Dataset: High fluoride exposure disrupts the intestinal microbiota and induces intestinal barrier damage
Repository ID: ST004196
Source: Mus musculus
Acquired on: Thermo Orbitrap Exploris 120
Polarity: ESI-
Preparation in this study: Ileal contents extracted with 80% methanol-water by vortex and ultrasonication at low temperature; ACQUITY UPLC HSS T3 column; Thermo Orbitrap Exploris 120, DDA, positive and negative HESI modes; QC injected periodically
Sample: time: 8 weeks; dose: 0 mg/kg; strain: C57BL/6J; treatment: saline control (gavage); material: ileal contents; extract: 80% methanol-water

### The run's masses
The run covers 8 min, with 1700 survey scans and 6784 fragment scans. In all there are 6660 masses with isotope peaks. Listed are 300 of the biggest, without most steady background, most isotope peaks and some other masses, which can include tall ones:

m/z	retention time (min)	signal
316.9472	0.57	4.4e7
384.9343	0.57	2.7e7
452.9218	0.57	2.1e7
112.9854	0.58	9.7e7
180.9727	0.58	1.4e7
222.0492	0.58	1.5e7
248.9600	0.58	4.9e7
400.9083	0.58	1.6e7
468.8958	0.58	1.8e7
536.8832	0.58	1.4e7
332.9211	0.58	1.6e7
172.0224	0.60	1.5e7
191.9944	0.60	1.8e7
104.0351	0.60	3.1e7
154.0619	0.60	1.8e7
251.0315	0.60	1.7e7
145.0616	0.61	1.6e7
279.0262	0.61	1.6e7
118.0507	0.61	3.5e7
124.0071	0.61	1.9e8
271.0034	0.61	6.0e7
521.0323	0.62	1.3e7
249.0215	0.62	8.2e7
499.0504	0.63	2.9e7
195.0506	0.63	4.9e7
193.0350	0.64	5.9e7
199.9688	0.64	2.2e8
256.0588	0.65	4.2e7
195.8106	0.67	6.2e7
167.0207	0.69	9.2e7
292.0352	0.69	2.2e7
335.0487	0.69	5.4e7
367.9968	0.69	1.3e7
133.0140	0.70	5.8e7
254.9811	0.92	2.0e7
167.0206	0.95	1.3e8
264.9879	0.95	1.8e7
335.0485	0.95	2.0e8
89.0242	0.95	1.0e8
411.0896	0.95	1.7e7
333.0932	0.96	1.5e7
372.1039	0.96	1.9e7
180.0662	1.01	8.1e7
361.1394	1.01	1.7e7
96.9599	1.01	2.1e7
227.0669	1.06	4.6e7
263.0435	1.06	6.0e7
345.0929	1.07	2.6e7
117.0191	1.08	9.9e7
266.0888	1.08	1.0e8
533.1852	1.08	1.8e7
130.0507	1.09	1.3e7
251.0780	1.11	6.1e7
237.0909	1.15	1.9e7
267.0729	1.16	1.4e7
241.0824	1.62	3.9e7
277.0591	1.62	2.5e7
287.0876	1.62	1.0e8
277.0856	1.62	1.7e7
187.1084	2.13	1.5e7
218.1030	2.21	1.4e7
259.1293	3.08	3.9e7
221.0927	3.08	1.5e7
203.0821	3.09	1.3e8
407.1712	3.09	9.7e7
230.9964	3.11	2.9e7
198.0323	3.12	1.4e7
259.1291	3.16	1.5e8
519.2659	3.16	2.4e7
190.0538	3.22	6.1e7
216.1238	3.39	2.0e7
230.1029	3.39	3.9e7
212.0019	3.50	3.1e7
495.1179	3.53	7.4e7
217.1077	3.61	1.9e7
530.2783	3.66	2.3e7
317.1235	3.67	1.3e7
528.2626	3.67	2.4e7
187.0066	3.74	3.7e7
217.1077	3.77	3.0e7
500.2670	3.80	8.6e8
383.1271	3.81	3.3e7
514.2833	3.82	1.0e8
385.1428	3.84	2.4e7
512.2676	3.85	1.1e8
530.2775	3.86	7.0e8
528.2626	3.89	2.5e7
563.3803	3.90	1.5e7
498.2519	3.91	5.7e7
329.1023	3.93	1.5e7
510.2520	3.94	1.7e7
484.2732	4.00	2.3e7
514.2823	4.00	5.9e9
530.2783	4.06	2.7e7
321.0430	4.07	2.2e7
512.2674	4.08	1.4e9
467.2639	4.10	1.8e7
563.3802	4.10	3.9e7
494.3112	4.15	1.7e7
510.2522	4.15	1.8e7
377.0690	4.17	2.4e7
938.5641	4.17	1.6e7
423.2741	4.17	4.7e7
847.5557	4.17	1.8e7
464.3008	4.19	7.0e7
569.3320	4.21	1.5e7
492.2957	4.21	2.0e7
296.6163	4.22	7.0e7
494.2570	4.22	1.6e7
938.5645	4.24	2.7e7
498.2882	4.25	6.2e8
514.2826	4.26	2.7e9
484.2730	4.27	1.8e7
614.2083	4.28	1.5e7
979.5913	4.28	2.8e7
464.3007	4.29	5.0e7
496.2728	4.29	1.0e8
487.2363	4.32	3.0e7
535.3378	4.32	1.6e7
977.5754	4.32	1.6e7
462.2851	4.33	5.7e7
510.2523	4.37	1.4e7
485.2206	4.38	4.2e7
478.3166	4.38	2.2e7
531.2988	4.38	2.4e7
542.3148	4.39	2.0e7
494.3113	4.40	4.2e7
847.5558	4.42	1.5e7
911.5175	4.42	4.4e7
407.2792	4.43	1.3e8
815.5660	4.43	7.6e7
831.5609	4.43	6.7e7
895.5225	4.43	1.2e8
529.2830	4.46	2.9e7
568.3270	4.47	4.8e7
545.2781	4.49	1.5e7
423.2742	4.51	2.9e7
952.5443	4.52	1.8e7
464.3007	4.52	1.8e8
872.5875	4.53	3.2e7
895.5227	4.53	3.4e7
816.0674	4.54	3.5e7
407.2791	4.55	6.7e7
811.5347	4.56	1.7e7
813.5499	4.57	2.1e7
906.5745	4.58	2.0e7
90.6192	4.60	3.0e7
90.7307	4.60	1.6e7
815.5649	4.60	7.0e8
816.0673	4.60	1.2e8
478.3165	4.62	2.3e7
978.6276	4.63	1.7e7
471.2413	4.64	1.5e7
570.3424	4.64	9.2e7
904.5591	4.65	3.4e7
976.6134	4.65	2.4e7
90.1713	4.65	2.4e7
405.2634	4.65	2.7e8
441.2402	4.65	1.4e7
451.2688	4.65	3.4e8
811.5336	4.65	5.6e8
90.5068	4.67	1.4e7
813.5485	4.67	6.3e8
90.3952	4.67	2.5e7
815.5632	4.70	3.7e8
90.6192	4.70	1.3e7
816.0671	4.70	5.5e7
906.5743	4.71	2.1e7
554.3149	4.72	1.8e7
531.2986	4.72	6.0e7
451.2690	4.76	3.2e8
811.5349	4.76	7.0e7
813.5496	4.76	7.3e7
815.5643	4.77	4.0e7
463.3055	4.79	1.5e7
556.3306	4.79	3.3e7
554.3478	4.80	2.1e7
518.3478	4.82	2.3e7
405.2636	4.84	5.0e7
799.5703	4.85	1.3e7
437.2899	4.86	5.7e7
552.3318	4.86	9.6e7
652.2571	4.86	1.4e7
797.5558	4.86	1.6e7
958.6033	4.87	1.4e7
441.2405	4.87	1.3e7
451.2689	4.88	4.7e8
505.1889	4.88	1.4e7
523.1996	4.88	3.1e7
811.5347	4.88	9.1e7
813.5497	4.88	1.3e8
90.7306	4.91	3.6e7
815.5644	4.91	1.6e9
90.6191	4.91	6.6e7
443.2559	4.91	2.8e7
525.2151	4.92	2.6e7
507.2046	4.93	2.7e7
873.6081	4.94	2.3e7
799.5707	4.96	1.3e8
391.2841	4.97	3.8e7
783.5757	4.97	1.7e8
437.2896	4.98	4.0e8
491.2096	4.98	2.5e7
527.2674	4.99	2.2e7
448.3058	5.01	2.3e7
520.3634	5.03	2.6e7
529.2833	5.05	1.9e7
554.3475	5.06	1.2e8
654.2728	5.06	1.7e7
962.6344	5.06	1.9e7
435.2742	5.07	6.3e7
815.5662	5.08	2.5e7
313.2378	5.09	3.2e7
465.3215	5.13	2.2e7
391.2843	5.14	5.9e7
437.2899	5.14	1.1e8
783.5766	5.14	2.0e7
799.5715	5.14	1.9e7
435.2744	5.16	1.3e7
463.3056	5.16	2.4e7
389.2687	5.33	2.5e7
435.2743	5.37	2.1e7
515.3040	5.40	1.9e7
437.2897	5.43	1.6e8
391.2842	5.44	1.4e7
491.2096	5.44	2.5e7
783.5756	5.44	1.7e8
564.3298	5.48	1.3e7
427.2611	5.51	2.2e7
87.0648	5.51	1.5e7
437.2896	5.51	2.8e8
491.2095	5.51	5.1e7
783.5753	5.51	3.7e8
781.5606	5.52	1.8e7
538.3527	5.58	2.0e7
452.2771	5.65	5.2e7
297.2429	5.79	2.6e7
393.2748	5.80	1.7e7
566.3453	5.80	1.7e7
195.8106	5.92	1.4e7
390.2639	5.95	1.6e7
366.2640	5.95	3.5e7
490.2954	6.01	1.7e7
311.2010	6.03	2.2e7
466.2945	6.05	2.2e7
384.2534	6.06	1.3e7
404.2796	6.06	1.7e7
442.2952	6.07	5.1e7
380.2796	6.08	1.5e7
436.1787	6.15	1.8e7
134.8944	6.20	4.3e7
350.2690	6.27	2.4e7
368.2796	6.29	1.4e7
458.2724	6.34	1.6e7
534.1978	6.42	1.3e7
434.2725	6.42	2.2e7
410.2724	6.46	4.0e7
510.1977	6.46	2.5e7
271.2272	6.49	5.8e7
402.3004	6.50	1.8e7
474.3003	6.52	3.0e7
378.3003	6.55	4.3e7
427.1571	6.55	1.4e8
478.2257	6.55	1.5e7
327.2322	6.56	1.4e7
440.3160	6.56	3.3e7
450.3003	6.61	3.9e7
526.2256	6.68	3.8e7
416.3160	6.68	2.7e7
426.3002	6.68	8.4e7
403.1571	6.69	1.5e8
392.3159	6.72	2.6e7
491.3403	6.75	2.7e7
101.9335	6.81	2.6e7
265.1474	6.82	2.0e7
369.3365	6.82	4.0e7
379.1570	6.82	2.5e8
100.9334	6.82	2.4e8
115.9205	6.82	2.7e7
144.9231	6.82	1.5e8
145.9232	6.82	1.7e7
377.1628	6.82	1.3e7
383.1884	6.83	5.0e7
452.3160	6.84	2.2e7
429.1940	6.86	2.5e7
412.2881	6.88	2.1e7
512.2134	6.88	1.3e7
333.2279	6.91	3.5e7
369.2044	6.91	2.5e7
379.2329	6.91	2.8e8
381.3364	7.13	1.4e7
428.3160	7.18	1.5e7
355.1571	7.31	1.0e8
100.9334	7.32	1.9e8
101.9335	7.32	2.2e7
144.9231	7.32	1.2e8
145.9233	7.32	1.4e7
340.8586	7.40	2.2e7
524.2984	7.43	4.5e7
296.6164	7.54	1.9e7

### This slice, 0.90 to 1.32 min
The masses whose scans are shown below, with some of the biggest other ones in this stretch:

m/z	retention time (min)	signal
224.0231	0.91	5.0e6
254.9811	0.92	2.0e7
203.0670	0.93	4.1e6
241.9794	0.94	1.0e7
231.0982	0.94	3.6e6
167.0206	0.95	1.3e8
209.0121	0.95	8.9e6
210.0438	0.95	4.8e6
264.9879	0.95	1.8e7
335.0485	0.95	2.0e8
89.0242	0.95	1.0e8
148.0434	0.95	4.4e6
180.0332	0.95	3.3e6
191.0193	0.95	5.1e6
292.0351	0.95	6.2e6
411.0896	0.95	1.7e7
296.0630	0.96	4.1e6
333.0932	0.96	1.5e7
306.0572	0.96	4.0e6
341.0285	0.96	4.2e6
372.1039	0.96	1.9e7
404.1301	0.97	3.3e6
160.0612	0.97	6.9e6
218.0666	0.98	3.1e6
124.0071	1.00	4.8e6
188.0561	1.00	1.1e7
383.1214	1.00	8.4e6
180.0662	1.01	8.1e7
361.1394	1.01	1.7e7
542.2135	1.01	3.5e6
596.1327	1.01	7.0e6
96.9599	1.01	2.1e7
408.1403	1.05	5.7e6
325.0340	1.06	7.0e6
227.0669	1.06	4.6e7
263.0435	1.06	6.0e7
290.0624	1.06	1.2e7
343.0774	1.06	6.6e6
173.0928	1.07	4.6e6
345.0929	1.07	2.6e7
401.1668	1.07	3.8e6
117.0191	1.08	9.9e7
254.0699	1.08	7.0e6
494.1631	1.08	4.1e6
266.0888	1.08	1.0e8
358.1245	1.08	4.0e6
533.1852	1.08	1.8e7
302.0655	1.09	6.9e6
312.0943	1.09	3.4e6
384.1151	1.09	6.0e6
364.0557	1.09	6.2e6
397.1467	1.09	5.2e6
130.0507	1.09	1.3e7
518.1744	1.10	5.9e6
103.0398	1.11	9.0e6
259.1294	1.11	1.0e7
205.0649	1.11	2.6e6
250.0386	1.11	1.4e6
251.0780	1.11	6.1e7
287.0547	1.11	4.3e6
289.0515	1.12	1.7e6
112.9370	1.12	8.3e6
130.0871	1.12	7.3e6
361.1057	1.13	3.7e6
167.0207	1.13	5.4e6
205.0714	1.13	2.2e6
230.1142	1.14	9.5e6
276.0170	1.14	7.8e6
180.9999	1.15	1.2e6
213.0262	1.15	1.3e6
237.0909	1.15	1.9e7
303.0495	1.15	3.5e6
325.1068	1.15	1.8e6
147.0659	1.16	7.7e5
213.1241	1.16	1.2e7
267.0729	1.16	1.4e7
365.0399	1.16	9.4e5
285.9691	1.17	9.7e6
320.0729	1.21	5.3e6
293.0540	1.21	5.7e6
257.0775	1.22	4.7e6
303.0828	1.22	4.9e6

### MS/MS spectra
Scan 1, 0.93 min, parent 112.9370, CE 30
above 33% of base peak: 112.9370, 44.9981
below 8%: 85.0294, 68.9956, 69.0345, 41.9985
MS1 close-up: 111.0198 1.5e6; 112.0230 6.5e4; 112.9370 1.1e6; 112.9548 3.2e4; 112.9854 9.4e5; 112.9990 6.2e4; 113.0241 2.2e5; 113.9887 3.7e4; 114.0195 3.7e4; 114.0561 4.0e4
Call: Not annotated. The spectrum may be mixed.

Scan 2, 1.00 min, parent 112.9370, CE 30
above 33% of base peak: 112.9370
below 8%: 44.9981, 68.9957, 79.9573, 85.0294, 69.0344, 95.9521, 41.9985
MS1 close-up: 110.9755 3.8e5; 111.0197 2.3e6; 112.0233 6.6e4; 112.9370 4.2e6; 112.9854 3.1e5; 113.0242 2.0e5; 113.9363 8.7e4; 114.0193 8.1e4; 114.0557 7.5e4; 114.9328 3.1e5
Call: Unassigned.

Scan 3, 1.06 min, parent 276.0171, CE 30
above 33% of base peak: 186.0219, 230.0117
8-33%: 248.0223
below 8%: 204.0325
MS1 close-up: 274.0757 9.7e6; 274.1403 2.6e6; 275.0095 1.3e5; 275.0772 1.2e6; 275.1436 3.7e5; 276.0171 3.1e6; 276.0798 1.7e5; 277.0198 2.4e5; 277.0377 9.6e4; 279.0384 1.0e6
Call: Precursor loses CO to 248.0223, CH2O2 to 230.0117. Assigned ions: 248.0223 C8H10NO6S-, 230.0117 C8H8NO5S-, 204.0325 C7H10NO4S-, 186.0219 C7H8NO3S-. Best ion formula, uncertain: C9H10NO7S-. Estimated probability 0.67.

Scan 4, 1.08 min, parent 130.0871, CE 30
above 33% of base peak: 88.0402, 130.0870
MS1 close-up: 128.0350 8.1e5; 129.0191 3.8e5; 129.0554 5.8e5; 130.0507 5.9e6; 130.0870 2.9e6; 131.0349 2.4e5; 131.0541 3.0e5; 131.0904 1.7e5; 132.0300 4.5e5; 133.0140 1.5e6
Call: Precursor loses C3H6 to 88.0402. Likely formula C6H13NO2 ([M-H]-, ion C6H12NO2-). A better scan would help confirm this. Estimated probability 0.83. The spectrum may be mixed.

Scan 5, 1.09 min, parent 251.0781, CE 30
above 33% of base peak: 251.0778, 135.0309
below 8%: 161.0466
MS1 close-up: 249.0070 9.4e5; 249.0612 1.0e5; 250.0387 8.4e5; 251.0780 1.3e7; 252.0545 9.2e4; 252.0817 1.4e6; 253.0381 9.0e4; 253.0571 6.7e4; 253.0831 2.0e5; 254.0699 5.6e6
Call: [M-H]- of C10H12N4O4, probably Deoxyinosine, O=c1[nH]cnc2c1ncn2C1CC(O)C(CO)O1. Estimated probability 0.75. Likely class: Purine nucleosides.
Candidates for C10H12N4O4 [M-H]-, with the chance of each: 0.75 Deoxyinosine, O=c1[nH]cnc2c1ncn2C1CC(O)C(CO)O1; 0.25 other

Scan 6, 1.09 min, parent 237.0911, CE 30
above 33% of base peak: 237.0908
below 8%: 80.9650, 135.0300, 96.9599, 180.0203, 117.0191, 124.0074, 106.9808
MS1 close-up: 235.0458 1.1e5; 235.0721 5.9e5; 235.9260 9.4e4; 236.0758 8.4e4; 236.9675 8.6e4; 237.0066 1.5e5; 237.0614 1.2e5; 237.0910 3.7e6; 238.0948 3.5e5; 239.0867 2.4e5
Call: Likely formula C8H18N2O4S ([M-H]-, ion C8H17N2O4S-). Estimated probability 0.95. Likely class: Carboxylic acids and derivatives.

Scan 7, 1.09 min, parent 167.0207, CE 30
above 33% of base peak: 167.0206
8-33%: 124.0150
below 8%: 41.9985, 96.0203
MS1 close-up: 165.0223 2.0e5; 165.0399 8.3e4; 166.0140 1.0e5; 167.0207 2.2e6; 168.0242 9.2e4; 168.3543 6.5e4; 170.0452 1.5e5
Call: Uric acid, O=c1[nH]c(=O)c2[nH]c(O)nc2[nH]1; C5H4N4O3, [M-H]-. No standard was run. Estimated probability 0.95.
Candidates for C5H4N4O3 [M-H]-, with the chance of each: 0.95 Uric acid, O=c1[nH]c(=O)c2[nH]c(O)nc2[nH]1; 0.05 other

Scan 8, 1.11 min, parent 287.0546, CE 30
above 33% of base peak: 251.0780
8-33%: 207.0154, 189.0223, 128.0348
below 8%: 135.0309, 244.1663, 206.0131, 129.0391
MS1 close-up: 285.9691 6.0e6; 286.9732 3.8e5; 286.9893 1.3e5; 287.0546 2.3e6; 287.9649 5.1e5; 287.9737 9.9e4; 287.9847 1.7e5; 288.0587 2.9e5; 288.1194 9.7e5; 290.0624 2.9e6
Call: Elutes with scan 5, and the two masses fit one molecule, C10H12N4O4, as [M-H]- there and [M+Cl]- here. Precursor loses HCl to 251.0780. [M+Cl]- of C10H12N4O4, probably Deoxyinosine, O=c1[nH]cnc2c1ncn2C1CC(O)C(CO)O1. Estimated probability 0.86. Likely class: Purine nucleosides.
Candidates for C10H12N4O4 [M+Cl]-, with the chance of each: 0.86 Deoxyinosine, O=c1[nH]cnc2c1ncn2C1CC(O)C(CO)O1; 0.04 1-[4-hydroxy-5-(hydroxymethyl)oxolan-2-yl]-7H-purin-6-one, O=c1c2[nH]cnc2ncn1C1CC(O)C(CO)O1; 0.10 other

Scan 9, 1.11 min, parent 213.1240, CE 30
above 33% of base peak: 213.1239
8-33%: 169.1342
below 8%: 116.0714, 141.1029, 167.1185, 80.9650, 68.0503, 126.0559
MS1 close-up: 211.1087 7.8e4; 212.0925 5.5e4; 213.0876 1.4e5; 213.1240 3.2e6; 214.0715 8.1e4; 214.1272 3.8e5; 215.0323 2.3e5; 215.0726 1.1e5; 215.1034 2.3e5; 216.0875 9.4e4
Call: Assigned product ions: 169.1342 C9H17N2O-, 167.1185 C9H15N2O-, 141.1029 C7H13N2O-, 116.0714 C5H10NO2-. Composition C10H17N2O3-; not identified further. Estimated probability 1.00.

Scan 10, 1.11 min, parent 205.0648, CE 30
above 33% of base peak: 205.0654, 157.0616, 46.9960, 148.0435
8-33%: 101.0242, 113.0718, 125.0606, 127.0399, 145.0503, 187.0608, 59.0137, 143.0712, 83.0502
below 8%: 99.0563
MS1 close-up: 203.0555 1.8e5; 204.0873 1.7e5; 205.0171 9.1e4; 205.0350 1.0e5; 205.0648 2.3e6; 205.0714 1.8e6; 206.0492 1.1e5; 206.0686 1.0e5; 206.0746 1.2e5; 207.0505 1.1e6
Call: Precursor loses CH4S to 157.0616. Likely Glycylmethionine, CSCCC(NC(=O)CN)C(=O)O or a close isomer (C7H14N2O3S, [M-H]-). Estimated probability 0.76.

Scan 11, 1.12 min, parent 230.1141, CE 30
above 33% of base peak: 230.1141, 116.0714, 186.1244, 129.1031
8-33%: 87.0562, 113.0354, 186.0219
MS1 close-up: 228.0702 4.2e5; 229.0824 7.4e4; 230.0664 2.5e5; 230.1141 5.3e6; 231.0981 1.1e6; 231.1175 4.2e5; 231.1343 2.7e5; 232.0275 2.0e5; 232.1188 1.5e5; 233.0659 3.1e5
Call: Composition C9H16N3O4-; not identified further. Estimated probability 1.00. Likely class: Carboxylic acids and derivatives.

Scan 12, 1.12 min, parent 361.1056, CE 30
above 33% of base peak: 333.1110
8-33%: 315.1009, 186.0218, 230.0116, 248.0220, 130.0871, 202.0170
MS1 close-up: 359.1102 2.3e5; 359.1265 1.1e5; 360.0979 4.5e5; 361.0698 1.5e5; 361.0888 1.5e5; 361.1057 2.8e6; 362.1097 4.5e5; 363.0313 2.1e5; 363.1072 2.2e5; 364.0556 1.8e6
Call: Precursor loses CO to 333.1110, CH2O2 to 315.1009.

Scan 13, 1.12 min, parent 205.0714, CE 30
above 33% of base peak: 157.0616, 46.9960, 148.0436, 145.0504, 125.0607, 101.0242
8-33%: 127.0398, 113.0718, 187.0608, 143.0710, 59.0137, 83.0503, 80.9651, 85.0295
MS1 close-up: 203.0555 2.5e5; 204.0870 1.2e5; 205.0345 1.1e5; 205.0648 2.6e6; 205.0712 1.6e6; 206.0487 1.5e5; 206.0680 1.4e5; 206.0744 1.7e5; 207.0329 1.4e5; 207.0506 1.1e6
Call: Precursor loses C2H4O2 to 145.0504. The spectrum may be mixed.

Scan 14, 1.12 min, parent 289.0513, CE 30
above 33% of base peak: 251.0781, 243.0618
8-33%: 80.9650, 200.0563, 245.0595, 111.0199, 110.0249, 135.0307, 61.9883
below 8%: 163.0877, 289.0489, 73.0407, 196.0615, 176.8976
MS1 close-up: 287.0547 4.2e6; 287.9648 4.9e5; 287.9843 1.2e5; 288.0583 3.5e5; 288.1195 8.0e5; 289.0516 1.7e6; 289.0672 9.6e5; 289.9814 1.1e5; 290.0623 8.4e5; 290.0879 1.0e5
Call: Tentatively Deoxyinosine, O=c1[nH]cnc2c1ncn2C1CC(O)C(CO)O1 (C10H12N4O4, [M+Cl]-). The selected precursor is its M+2 isotope peak. Estimated probability 0.69.

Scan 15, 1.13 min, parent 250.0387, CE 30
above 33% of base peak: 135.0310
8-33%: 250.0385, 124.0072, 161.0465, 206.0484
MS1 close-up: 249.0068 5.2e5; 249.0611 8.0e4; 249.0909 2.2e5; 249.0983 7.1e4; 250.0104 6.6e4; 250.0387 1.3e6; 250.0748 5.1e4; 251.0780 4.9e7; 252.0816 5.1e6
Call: Assigned ions: 206.0484 C7H12NO4S-, 124.0072 C2H6NO3S-. Best ion formula, uncertain: C8H12NO6S-.

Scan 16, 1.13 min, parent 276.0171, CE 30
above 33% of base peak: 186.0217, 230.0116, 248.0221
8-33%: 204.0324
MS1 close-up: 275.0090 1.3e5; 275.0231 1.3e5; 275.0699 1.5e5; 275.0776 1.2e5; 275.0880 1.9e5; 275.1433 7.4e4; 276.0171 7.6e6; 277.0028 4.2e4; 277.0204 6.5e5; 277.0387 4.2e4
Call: Precursor loses CO to 248.0221, CH2O2 to 230.0116. Fragments: 248.0221 C8H10NO6S-, 230.0116 C8H8NO5S-, 186.0217 C7H8NO3S-. Best ion formula, uncertain: C9H10NO7S-. Estimated probability 0.67.

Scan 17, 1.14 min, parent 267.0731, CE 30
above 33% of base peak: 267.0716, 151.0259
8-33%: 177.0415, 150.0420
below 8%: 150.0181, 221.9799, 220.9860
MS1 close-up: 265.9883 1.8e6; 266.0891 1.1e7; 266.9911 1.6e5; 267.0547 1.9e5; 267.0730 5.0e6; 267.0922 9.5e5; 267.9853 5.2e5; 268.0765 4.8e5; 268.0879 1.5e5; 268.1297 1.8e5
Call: Fragments: 177.0415 C7H5N4O2-, 151.0259 C5H3N4O2-. Composition C10H11N4O5-; not identified further. Estimated probability 1.00. Likely class: Purine nucleosides.

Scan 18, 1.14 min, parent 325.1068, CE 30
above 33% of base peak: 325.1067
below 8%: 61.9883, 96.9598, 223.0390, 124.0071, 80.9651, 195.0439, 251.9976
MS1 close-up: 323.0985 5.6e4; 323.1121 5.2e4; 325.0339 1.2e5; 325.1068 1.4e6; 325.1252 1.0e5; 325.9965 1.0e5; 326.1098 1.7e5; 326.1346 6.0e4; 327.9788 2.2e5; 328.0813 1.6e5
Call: Composition C11H21N2O7S-; not identified further. Estimated probability 0.97. Likely class: Carboxylic acids and derivatives. A better scan would help confirm this.

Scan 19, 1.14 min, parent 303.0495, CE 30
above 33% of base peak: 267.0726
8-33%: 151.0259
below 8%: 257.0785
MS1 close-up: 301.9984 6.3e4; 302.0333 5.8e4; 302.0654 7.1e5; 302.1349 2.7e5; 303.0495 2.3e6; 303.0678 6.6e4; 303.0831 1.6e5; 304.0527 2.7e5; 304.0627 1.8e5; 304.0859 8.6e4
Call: Assigned product ions: 267.0726 C10H11N4O5-, 151.0259 C5H3N4O2-. Likely formula C10H12N4O5 ([M+Cl]-, ion C10H12ClN4O5-). Estimated probability 0.99.
Candidates for C10H12N4O5 [M+Cl]-, with the chance of each: 0.18 O=c1[nH]c(=O)c2ncn(C3CC(O)C(CO)O3)c2[nH]1; 0.09 O=c1[nH]c(=O)n(C2CC(O)C(CO)O2)c2nc[nH]c12; 0.06 xanthosine, O=c1nc(O)c2c(ncn2C2CC(O)C(CO)O2)[nH]1; 0.04 O=c1c2ncn(C3CC(O)C(CO)O3)c2ncn1O; 0.04 O=c1[nH]c2ncn(C3CC(O)C(CO)O3)c(=O)c2[nH]1; 0.59 other

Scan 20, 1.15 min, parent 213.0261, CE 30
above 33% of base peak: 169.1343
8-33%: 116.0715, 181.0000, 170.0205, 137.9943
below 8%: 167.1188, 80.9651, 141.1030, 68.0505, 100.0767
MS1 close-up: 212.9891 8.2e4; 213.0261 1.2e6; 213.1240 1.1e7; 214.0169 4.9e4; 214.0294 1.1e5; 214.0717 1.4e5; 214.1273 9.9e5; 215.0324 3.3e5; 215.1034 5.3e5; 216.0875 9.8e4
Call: Appears at about the same time as scan 7, and the two masses fit one molecule, C5H4N4O3, as [M-H]- there and [M+HCOO]- here. That would make the ion C6H5N4O5-.

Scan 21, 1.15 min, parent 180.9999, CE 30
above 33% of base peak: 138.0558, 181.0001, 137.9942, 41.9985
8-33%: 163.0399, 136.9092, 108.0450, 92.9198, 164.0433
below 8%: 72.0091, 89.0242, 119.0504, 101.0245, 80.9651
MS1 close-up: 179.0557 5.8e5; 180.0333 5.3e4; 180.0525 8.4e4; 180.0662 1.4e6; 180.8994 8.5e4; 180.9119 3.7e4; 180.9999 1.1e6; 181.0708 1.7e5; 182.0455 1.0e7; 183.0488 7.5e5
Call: Precursor loses HNCO to 137.9942.

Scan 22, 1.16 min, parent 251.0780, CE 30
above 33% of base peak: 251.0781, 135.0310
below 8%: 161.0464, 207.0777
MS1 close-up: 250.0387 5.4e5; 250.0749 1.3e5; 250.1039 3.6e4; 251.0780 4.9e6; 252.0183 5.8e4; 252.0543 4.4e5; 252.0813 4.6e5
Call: Fragments: 161.0464 C7H5N4O-, 135.0310 C5H3N4O-. Composition C10H11N4O4-; not identified further. Estimated probability 1.00. Likely class: Purine nucleosides.

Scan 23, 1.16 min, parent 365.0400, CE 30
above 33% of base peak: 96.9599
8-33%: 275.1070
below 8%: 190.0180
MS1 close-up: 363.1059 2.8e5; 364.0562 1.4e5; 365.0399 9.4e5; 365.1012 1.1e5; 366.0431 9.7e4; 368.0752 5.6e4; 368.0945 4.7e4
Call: Reads as inorganic or metal-containing ion. Estimated probability 0.80.

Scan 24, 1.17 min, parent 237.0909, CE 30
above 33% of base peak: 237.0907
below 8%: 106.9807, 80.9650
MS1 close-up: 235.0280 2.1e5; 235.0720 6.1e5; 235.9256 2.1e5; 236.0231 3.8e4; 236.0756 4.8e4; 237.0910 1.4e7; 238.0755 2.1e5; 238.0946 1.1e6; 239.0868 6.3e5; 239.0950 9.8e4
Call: Likely formula C8H18N2O4S ([M-H]-, ion C8H17N2O4S-). Estimated probability 0.96.

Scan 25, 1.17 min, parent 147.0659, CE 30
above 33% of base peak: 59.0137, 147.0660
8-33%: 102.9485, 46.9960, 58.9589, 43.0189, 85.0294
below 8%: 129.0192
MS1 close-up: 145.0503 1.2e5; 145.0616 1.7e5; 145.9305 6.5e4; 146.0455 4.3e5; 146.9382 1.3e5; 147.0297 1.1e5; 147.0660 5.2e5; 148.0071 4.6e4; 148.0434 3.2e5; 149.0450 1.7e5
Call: Likely formula C6H12O4 ([M-H]-, ion C6H11O4-). Estimated probability 0.96.
Candidates for C6H12O4 [M-H]-, with the chance of each: 0.36 3,5-dihydroxyhexanoic acid, CC(O)CC(O)CC(=O)O; 0.05 Mevalonate, CC(O)(CCO)CC(=O)O; 0.59 other

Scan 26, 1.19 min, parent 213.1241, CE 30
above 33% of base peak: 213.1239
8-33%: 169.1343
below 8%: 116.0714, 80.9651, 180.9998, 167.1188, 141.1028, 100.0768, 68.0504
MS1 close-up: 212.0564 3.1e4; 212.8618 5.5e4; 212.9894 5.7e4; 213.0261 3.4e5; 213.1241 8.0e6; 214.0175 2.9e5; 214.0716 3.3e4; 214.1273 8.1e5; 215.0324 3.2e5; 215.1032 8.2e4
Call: Composition C10H17N2O3-; not identified further. Estimated probability 1.00. Likely class: Carboxylic acids and derivatives.

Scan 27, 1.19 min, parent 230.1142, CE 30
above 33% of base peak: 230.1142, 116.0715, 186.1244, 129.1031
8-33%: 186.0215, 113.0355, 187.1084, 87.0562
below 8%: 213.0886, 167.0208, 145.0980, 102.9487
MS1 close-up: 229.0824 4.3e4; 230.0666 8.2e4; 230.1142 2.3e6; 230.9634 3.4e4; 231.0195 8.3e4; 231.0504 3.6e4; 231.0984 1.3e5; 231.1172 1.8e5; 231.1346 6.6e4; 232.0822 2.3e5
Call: Composition C9H16N3O4-; not identified further. Estimated probability 1.00.

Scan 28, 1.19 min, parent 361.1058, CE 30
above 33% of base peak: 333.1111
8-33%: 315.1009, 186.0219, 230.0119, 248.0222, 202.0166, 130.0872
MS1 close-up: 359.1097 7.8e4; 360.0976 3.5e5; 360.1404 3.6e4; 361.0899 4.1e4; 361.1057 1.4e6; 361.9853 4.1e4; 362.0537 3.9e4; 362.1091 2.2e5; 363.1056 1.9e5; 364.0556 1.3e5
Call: Precursor loses CO to 333.1111, CH2O2 to 315.1009.

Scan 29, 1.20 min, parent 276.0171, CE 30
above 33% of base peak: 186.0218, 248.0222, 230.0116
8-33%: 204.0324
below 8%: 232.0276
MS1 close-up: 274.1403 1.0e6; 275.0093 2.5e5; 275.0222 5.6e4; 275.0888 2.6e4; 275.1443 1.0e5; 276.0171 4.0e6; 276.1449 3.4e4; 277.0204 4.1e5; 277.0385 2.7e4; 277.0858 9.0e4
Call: Precursor loses CO to 248.0222, CH2O2 to 230.0116. Fragments: 248.0222 C8H10NO6S-, 230.0116 C8H8NO5S-, 186.0218 C7H8NO3S-. Best ion formula, uncertain: C9H10NO7S-. Estimated probability 0.67.

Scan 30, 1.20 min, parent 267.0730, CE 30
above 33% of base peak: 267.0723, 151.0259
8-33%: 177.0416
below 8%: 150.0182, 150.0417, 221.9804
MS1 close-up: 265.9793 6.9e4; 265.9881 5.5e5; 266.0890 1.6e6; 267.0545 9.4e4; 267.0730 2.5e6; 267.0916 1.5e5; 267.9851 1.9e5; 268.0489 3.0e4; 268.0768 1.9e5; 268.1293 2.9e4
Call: Appears at about the same time as scan 19, and together they fit one molecule, C10H12N4O5, as [M+Cl]- there and [M-H]- here. The ion is then C10H11N4O5-.
Candidates for C10H12N4O5 [M-H]-, with the chance of each: 0.14 O=c1[nH]c(=O)c2ncn(C3CC(O)C(CO)O3)c2[nH]1; 0.11 xanthosine, O=c1nc(O)c2c(ncn2C2CC(O)C(CO)O2)[nH]1; 0.04 O=c1[nH]c2ncn(C3CC(O)C(CO)O3)c(=O)c2[nH]1; 0.71 other

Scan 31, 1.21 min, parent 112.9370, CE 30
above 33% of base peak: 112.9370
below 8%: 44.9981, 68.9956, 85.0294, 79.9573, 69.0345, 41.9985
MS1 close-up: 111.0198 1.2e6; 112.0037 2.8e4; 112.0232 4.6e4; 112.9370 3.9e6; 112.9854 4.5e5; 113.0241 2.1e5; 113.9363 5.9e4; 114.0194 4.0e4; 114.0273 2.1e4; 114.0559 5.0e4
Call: No annotation.

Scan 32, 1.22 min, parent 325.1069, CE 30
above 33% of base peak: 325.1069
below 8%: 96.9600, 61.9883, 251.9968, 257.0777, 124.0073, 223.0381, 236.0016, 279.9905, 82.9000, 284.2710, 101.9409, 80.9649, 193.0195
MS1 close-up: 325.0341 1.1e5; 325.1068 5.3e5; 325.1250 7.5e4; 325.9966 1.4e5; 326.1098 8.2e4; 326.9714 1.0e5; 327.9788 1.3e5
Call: Composition C11H21N2O7S-; not identified further. Estimated probability 0.97. Likely class: Carboxylic acids and derivatives. A better scan would help confirm this.

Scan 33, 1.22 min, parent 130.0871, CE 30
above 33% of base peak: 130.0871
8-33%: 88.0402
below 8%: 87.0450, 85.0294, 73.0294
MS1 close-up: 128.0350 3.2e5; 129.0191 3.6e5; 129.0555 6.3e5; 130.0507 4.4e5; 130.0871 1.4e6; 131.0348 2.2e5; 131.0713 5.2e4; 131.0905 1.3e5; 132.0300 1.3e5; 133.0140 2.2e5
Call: Composition C6H12NO2-; not identified further. Estimated probability 1.00. Likely class: Carboxylic acids and derivatives. May be an in-source fragment.

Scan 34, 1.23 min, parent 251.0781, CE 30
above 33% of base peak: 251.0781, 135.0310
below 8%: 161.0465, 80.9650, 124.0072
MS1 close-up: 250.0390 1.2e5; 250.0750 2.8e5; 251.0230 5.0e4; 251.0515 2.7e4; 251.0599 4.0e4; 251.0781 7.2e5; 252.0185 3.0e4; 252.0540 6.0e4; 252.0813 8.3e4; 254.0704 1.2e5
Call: Assigned product ions: 161.0465 C7H5N4O-, 135.0310 C5H3N4O-. Composition C10H11N4O4-; not identified further. Estimated probability 1.00. Likely class: Purine nucleosides.

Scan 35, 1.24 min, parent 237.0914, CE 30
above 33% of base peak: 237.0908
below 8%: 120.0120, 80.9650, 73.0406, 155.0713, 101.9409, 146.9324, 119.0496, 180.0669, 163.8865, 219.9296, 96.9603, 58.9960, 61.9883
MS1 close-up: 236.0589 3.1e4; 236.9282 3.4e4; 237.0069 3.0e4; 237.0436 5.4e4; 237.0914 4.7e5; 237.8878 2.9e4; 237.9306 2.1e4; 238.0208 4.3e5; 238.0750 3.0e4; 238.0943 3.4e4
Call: Composition C8H17N2O4S-; not identified further. A better scan would help confirm this. Estimated probability 0.96.

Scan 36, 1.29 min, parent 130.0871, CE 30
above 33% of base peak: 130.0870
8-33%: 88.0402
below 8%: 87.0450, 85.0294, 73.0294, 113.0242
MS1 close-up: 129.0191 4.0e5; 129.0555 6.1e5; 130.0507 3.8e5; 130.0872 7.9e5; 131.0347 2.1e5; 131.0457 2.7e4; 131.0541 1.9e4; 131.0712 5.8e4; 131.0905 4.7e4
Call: Composition C6H12NO2-; not identified further. Estimated probability 1.00. Likely class: Carboxylic acids and derivatives. May be an in-source fragment.

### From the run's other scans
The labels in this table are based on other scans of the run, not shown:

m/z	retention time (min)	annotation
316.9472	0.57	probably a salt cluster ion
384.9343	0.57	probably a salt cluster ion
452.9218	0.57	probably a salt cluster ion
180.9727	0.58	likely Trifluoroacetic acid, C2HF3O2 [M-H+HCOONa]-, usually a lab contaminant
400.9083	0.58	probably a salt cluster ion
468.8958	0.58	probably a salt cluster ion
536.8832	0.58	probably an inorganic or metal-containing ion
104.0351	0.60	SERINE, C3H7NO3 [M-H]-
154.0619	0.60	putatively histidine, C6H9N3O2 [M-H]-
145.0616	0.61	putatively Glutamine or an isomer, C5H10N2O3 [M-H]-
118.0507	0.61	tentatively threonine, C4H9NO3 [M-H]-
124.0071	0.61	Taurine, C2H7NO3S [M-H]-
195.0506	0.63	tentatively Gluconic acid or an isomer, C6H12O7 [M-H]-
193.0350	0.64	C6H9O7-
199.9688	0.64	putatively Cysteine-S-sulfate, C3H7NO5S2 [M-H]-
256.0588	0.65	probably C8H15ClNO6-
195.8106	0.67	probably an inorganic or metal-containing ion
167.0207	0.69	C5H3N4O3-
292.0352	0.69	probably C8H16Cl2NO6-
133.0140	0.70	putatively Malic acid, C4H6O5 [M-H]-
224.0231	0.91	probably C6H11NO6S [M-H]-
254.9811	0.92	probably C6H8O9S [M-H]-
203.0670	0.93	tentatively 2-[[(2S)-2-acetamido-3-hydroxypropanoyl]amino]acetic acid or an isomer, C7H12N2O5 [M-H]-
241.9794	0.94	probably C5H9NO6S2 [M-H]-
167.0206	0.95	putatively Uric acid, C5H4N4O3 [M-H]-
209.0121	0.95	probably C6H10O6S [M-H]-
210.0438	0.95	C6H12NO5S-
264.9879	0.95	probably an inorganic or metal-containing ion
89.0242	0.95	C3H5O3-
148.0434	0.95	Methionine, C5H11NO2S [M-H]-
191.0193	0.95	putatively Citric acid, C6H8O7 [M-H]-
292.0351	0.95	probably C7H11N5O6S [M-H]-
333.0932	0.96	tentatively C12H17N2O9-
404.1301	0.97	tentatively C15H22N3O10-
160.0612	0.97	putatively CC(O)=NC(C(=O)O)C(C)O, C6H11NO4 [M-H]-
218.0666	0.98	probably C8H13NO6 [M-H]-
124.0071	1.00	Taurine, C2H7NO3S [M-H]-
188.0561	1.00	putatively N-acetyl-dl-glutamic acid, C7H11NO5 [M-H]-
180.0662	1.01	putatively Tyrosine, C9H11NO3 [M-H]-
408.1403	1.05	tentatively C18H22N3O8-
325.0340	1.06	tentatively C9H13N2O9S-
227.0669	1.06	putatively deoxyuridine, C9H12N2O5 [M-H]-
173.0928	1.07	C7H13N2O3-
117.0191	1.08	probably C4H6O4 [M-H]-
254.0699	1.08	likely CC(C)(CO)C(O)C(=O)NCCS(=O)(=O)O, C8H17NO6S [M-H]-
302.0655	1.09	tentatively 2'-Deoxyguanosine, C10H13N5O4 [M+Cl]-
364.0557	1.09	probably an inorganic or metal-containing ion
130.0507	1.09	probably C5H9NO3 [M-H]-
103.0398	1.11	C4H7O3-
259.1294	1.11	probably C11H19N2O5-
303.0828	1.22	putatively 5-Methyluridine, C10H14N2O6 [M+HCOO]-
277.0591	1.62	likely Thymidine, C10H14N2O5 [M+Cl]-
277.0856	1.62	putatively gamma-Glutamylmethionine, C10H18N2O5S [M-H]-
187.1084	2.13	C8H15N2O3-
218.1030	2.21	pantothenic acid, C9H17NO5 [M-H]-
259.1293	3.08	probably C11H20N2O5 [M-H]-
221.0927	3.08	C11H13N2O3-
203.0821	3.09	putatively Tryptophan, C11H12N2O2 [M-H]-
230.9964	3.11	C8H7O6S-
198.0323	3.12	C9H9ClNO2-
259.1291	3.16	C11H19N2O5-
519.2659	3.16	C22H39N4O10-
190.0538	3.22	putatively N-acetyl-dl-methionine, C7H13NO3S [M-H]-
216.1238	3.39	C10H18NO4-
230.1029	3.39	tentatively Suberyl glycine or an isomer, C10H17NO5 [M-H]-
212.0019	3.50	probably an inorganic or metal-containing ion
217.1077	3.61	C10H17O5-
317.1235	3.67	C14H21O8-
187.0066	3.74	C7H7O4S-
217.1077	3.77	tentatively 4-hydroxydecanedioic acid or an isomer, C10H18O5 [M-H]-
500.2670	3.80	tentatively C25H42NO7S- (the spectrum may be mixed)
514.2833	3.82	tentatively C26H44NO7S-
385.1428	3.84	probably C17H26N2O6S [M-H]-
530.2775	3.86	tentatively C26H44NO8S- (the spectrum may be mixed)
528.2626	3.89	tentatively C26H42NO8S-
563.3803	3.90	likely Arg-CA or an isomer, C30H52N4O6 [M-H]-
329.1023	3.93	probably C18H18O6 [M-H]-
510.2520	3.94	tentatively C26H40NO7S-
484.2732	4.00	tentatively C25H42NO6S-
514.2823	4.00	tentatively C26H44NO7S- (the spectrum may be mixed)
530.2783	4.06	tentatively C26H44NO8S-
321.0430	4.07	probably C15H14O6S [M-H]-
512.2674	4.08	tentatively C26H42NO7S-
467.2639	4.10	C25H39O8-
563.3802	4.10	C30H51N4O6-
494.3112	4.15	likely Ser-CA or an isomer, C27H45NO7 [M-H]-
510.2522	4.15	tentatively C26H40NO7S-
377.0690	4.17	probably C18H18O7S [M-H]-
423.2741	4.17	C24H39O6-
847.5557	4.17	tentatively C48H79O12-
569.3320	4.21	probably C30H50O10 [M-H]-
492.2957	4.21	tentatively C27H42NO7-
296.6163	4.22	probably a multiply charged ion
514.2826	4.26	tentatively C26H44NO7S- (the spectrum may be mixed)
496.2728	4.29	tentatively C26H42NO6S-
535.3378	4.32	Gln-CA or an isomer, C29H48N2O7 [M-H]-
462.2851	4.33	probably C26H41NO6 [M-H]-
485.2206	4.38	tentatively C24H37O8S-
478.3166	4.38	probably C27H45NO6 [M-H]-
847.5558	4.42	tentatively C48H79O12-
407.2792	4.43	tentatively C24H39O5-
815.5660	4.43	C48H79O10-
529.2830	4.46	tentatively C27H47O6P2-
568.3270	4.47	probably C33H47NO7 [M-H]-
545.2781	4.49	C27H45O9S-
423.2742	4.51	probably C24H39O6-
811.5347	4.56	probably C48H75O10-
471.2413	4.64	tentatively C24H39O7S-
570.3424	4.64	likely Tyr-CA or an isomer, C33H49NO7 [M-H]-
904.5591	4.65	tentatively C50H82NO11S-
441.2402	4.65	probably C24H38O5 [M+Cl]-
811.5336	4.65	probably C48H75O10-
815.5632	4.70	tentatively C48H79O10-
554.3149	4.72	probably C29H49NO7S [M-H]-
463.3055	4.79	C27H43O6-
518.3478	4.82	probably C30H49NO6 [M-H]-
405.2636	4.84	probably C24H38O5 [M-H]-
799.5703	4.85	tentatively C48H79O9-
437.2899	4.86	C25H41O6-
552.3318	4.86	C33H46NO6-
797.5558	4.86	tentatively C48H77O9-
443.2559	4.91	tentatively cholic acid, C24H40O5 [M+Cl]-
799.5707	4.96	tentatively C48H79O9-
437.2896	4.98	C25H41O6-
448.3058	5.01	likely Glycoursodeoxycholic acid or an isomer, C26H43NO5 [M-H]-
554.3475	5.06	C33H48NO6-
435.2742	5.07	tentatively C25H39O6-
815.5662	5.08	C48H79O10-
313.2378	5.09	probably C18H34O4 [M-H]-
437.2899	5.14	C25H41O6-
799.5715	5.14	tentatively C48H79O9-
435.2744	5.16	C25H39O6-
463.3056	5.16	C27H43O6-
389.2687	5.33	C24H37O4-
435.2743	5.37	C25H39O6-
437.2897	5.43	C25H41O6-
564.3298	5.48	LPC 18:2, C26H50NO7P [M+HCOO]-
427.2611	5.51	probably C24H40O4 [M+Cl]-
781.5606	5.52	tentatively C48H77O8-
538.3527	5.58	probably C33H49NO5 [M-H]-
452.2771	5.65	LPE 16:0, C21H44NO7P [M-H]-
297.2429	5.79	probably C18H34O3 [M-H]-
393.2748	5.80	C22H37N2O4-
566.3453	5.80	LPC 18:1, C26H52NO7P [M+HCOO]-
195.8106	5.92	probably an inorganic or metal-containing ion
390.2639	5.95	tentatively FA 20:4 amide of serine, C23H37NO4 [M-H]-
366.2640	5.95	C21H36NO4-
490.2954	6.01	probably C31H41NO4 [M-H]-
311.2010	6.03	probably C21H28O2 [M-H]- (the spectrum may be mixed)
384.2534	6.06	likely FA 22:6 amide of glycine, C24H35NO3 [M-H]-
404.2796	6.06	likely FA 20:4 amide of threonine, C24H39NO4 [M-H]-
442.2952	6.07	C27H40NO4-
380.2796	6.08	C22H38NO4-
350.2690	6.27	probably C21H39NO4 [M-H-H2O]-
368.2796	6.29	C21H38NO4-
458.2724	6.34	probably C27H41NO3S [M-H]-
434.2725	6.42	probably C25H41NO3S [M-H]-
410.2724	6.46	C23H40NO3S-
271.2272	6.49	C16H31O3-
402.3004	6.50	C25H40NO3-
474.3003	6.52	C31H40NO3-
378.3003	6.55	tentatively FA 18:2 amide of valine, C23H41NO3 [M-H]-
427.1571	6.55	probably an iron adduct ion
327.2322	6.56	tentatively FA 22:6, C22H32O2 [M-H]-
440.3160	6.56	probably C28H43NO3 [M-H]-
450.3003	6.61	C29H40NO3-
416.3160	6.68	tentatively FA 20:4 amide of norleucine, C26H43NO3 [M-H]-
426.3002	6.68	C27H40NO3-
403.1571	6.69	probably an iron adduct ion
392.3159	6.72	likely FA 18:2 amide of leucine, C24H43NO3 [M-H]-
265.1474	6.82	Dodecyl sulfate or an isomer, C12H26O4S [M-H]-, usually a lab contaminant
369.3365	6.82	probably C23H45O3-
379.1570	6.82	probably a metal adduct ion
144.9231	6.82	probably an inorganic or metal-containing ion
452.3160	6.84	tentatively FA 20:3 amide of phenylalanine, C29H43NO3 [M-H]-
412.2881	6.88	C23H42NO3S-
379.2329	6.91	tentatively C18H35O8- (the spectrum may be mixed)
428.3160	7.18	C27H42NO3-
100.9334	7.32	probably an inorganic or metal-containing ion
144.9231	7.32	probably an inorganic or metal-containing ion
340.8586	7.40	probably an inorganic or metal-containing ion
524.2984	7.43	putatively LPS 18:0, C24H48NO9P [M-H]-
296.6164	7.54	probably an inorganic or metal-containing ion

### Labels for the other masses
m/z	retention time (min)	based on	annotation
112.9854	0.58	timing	probably [M-H]- of the molecule that gives 180.9727 (likely Trifluoroacetic acid), usually a lab contaminant
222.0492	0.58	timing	probably [M-H+HCOONa]- of the molecule that gives 154.0619 (putatively histidine)
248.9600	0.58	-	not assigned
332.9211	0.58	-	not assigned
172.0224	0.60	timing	probably [M-H+HCOONa]- of the molecule that gives 104.0351 (SERINE)
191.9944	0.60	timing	probably [M-H+HCOONa]- of the molecule that gives 124.0071 (Taurine)
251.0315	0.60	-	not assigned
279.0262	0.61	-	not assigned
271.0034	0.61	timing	probably [2M+Na-2H]- of the molecule that gives 124.0071 (Taurine)
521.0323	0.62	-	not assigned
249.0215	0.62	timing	probably [2M-H]- of the molecule that gives 124.0071 (Taurine)
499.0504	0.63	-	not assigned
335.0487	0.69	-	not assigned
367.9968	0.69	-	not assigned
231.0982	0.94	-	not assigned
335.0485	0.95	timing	probably [2M-H]- of the molecule that gives 167.0206 (putatively Uric acid)
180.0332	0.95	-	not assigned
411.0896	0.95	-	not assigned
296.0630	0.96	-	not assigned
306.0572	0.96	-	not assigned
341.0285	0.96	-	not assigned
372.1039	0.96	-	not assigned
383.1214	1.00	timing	probably [2M+Na-2H]- of the molecule that gives 180.0662 (putatively Tyrosine)
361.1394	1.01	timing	probably [2M-H]- of the molecule that gives 180.0662 (putatively Tyrosine)
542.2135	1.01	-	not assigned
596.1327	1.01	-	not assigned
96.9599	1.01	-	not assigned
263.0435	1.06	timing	probably [M+Cl]- of the molecule that gives 227.0669 (putatively deoxyuridine)
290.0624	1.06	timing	probably [M+NO3]- of the molecule that gives 227.0669 (putatively deoxyuridine)
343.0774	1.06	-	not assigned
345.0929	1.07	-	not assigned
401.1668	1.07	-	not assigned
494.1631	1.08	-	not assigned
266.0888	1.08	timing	probably [M-H]- of the molecule that gives 302.0655 (tentatively 2'-Deoxyguanosine)
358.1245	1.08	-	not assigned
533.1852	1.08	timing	probably [2M-H]- of the molecule that gives 302.0655 (tentatively 2'-Deoxyguanosine)
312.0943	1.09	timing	probably [M+HCOO]- of the molecule that gives 302.0655 (tentatively 2'-Deoxyguanosine)
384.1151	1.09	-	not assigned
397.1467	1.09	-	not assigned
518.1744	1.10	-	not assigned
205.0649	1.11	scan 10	likely Glycylmethionine or an isomer, C7H14N2O3S [M-H]-
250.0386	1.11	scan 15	tentatively C8H12NO6S-
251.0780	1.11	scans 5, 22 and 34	likely Deoxyinosine, C10H12N4O4 [M-H]-
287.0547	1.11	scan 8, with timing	probably [M+Cl]- of the molecule that gives 251.0780 (likely Deoxyinosine)
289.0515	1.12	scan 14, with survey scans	probably an isotope peak of 287.0547
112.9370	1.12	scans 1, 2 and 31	not assigned
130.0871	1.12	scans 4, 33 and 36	probably C6H13NO2 [M-H]- (the spectrum may be mixed)
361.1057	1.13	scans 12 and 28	not assigned
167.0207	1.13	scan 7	Uric acid, C5H4N4O3 [M-H]-
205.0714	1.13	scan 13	not assigned
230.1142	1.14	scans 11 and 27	C9H16N3O4-
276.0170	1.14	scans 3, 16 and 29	tentatively C9H10NO7S-
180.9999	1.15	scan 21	not assigned
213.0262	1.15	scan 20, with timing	probably [M+HCOO]- of the molecule that gives 167.0207 (Uric acid)
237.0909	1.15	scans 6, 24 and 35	probably C8H18N2O4S [M-H]-
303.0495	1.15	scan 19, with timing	probably [M+Cl]- of the molecule that gives 267.0729 (C10H12N4O5)
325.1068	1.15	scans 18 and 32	probably C11H21N2O7S-
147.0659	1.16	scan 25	probably C6H12O4 [M-H]-
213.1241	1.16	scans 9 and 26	C10H17N2O3-
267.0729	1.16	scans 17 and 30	probably C10H12N4O5 [M-H]-
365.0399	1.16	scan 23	probably an inorganic or metal-containing ion
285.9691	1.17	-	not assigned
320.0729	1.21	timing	probably [M+NO3]- of the molecule that gives 303.0828 (putatively 5-Methyluridine)
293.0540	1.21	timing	probably [M+Cl]- of the molecule that gives 303.0828 (putatively 5-Methyluridine)
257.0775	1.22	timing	probably [M-H]- of the molecule that gives 303.0828 (putatively 5-Methyluridine)
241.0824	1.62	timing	probably [M-H]- of the molecule that gives 277.0591 (likely Thymidine)
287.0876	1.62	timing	probably [M+HCOO]- of the molecule that gives 277.0591 (likely Thymidine)
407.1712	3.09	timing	probably [2M-H]- of the molecule that gives 203.0821 (putatively Tryptophan)
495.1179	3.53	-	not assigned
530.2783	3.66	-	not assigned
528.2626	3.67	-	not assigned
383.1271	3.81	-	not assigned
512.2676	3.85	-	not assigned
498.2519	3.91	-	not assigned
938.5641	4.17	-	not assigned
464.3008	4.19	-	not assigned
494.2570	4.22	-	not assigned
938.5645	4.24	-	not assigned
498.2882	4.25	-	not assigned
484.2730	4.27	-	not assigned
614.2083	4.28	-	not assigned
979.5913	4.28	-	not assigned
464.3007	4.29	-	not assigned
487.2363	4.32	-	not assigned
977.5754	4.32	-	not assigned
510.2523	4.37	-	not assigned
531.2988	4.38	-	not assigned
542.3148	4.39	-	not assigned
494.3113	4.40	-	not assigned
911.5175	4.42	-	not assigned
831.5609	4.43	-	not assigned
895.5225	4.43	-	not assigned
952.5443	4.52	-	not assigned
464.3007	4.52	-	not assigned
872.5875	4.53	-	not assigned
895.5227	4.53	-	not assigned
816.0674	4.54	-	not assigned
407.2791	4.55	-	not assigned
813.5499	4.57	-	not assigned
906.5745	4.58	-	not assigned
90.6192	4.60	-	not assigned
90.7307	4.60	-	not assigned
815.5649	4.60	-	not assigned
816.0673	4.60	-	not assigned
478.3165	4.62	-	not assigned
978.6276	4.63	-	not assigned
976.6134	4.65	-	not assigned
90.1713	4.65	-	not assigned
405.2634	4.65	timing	probably [M-H]- of the molecule that gives 441.2402 (C24H38O5)
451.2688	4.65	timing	probably [M+HCOO]- of the molecule that gives 441.2402 (C24H38O5)
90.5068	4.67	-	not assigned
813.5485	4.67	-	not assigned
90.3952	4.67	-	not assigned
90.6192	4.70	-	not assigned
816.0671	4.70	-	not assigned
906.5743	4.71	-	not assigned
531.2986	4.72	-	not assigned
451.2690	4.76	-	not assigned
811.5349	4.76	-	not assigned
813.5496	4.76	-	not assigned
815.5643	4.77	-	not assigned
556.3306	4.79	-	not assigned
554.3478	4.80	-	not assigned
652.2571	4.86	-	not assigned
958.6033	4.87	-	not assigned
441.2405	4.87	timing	probably [M+Cl]- of the molecule that gives 405.2636 (C24H38O5)
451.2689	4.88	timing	probably [M+HCOO]- of the molecule that gives 405.2636 (C24H38O5)
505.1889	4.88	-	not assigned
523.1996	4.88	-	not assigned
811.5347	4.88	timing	probably [2M-H]- of the molecule that gives 405.2636 (C24H38O5)
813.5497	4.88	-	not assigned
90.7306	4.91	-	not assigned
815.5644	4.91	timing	probably [2M-H]- of the molecule that gives 443.2559 (tentatively cholic acid)
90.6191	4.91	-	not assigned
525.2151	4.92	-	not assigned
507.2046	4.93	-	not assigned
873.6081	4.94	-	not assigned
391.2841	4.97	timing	probably [M-H]- of the molecule that gives 437.2896 (C24H40O4)
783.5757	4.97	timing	probably [2M-H]- of the molecule that gives 437.2896 (C24H40O4)
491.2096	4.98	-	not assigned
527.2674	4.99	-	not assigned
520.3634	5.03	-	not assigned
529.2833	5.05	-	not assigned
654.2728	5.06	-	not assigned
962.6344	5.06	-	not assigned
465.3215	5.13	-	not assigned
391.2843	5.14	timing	probably [M-H]- of the molecule that gives 437.2899 (C24H40O4)
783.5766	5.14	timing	probably [2M-H]- of the molecule that gives 437.2899 (C24H40O4)
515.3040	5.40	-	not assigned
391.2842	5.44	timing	probably [M-H]- of the molecule that gives 437.2897 (C24H40O4)
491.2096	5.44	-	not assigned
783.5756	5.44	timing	probably [2M-H]- of the molecule that gives 437.2897 (C24H40O4)
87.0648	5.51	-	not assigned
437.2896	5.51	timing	probably [M+HCOO]- of the molecule that gives 427.2611 (C24H40O4)
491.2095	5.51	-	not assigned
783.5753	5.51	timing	probably [2M-H]- of the molecule that gives 427.2611 (C24H40O4)
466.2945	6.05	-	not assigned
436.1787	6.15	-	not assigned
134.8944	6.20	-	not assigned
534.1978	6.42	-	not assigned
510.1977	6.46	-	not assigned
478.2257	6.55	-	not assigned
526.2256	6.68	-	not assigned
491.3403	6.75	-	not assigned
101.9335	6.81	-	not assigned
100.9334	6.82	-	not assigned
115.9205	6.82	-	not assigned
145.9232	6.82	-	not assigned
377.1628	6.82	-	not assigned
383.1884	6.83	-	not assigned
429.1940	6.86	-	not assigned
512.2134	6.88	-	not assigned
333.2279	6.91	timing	probably [M-H]- of the molecule that gives 379.2329 (tentatively C17H34O6)
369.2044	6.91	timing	probably [M+Cl]- of the molecule that gives 379.2329 (tentatively C17H34O6)
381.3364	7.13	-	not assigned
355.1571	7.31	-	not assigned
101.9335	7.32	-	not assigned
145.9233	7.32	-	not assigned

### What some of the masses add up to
- At 0.58 min, 2 masses probably come from one molecule, likely Trifluoroacetic acid (C2HF3O2), usually a lab contaminant: 180.9727 [M-H+HCOONa]- and 112.9854 [M-H]-.
- At 0.60 min, 2 masses probably come from one molecule, SERINE (C3H7NO3): 104.0351 [M-H]- and 172.0224 [M-H+HCOONa]-.
- At 0.60 min, 2 masses probably come from one molecule, putatively histidine (C6H9N3O2): 154.0619 [M-H]- and 222.0492 [M-H+HCOONa]-.
- At 0.61 min, 4 masses probably come from one molecule, Taurine (C2H7NO3S): 124.0071 [M-H]-, 191.9944 [M-H+HCOONa]-, 249.0215 [2M-H]- and 271.0034 [2M+Na-2H]-.
- At 0.95 min, 2 masses probably come from one molecule, putatively Uric acid (C5H4N4O3): 167.0206 [M-H]- and 335.0485 [2M-H]-.
- At 1.01 min, 3 masses probably come from one molecule, putatively Tyrosine (C9H11NO3): 180.0662 [M-H]-, 361.1394 [2M-H]- and 383.1214 [2M+Na-2H]-.
- At 1.06 min, 3 masses probably come from one molecule, putatively deoxyuridine (C9H12N2O5): 227.0669 [M-H]-, 263.0435 [M+Cl]- and 290.0624 [M+NO3]-.
- At 1.09 min, 4 masses probably come from one molecule, tentatively 2'-Deoxyguanosine (C10H13N5O4): 302.0655 [M+Cl]-, 266.0888 [M-H]-, 312.0943 [M+HCOO]- and 533.1852 [2M-H]-.
- At 1.11 min, 2 masses probably come from one molecule, likely Deoxyinosine (C10H12N4O4): 251.0780 [M-H]- and 287.0547 [M+Cl]-.
- At 1.13 min, 2 masses probably come from one molecule, Uric acid (C5H4N4O3): 167.0207 [M-H]- and 213.0262 [M+HCOO]-.
- At 1.16 min, 2 masses probably come from one molecule, C10H12N4O5: 267.0729 [M-H]- and 303.0495 [M+Cl]-.
- At 1.22 min, 4 masses probably come from one molecule, putatively 5-Methyluridine (C10H14N2O6): 303.0828 [M+HCOO]-, 257.0775 [M-H]-, 293.0540 [M+Cl]- and 320.0729 [M+NO3]-.
- At 1.62 min, 3 masses probably come from one molecule, likely Thymidine (C10H14N2O5): 277.0591 [M+Cl]-, 241.0824 [M-H]- and 287.0876 [M+HCOO]-.
- At 3.09 min, 2 masses probably come from one molecule, putatively Tryptophan (C11H12N2O2): 203.0821 [M-H]- and 407.1712 [2M-H]-.
- At 4.65 min, 3 masses probably come from one molecule, C24H38O5: 441.2402 [M+Cl]-, 405.2634 [M-H]- and 451.2688 [M+HCOO]-.
- At 4.84 min, 4 masses probably come from one molecule, C24H38O5: 405.2636 [M-H]-, 451.2689 [M+HCOO]-, 441.2405 [M+Cl]- and 811.5347 [2M-H]-.
- At 4.91 min, 2 masses probably come from one molecule, tentatively cholic acid (C24H40O5): 443.2559 [M+Cl]- and 815.5644 [2M-H]-.
- At 4.98 min, 3 masses probably come from one molecule, C24H40O4: 437.2896 [M+HCOO]-, 391.2841 [M-H]- and 783.5757 [2M-H]-.
- At 5.14 min, 3 masses probably come from one molecule, C24H40O4: 437.2899 [M+HCOO]-, 391.2843 [M-H]- and 783.5766 [2M-H]-.
- At 5.43 min, 3 masses probably come from one molecule, C24H40O4: 437.2897 [M+HCOO]-, 391.2842 [M-H]- and 783.5756 [2M-H]-.
- At 5.51 min, 3 masses probably come from one molecule, C24H40O4: 427.2611 [M+Cl]-, 437.2896 [M+HCOO]- and 783.5753 [2M-H]-.
- At 6.91 min, 3 masses probably come from one molecule, C17H34O6: 379.2329 [M+HCOO]-, 333.2279 [M-H]- and 369.2044 [M+Cl]-.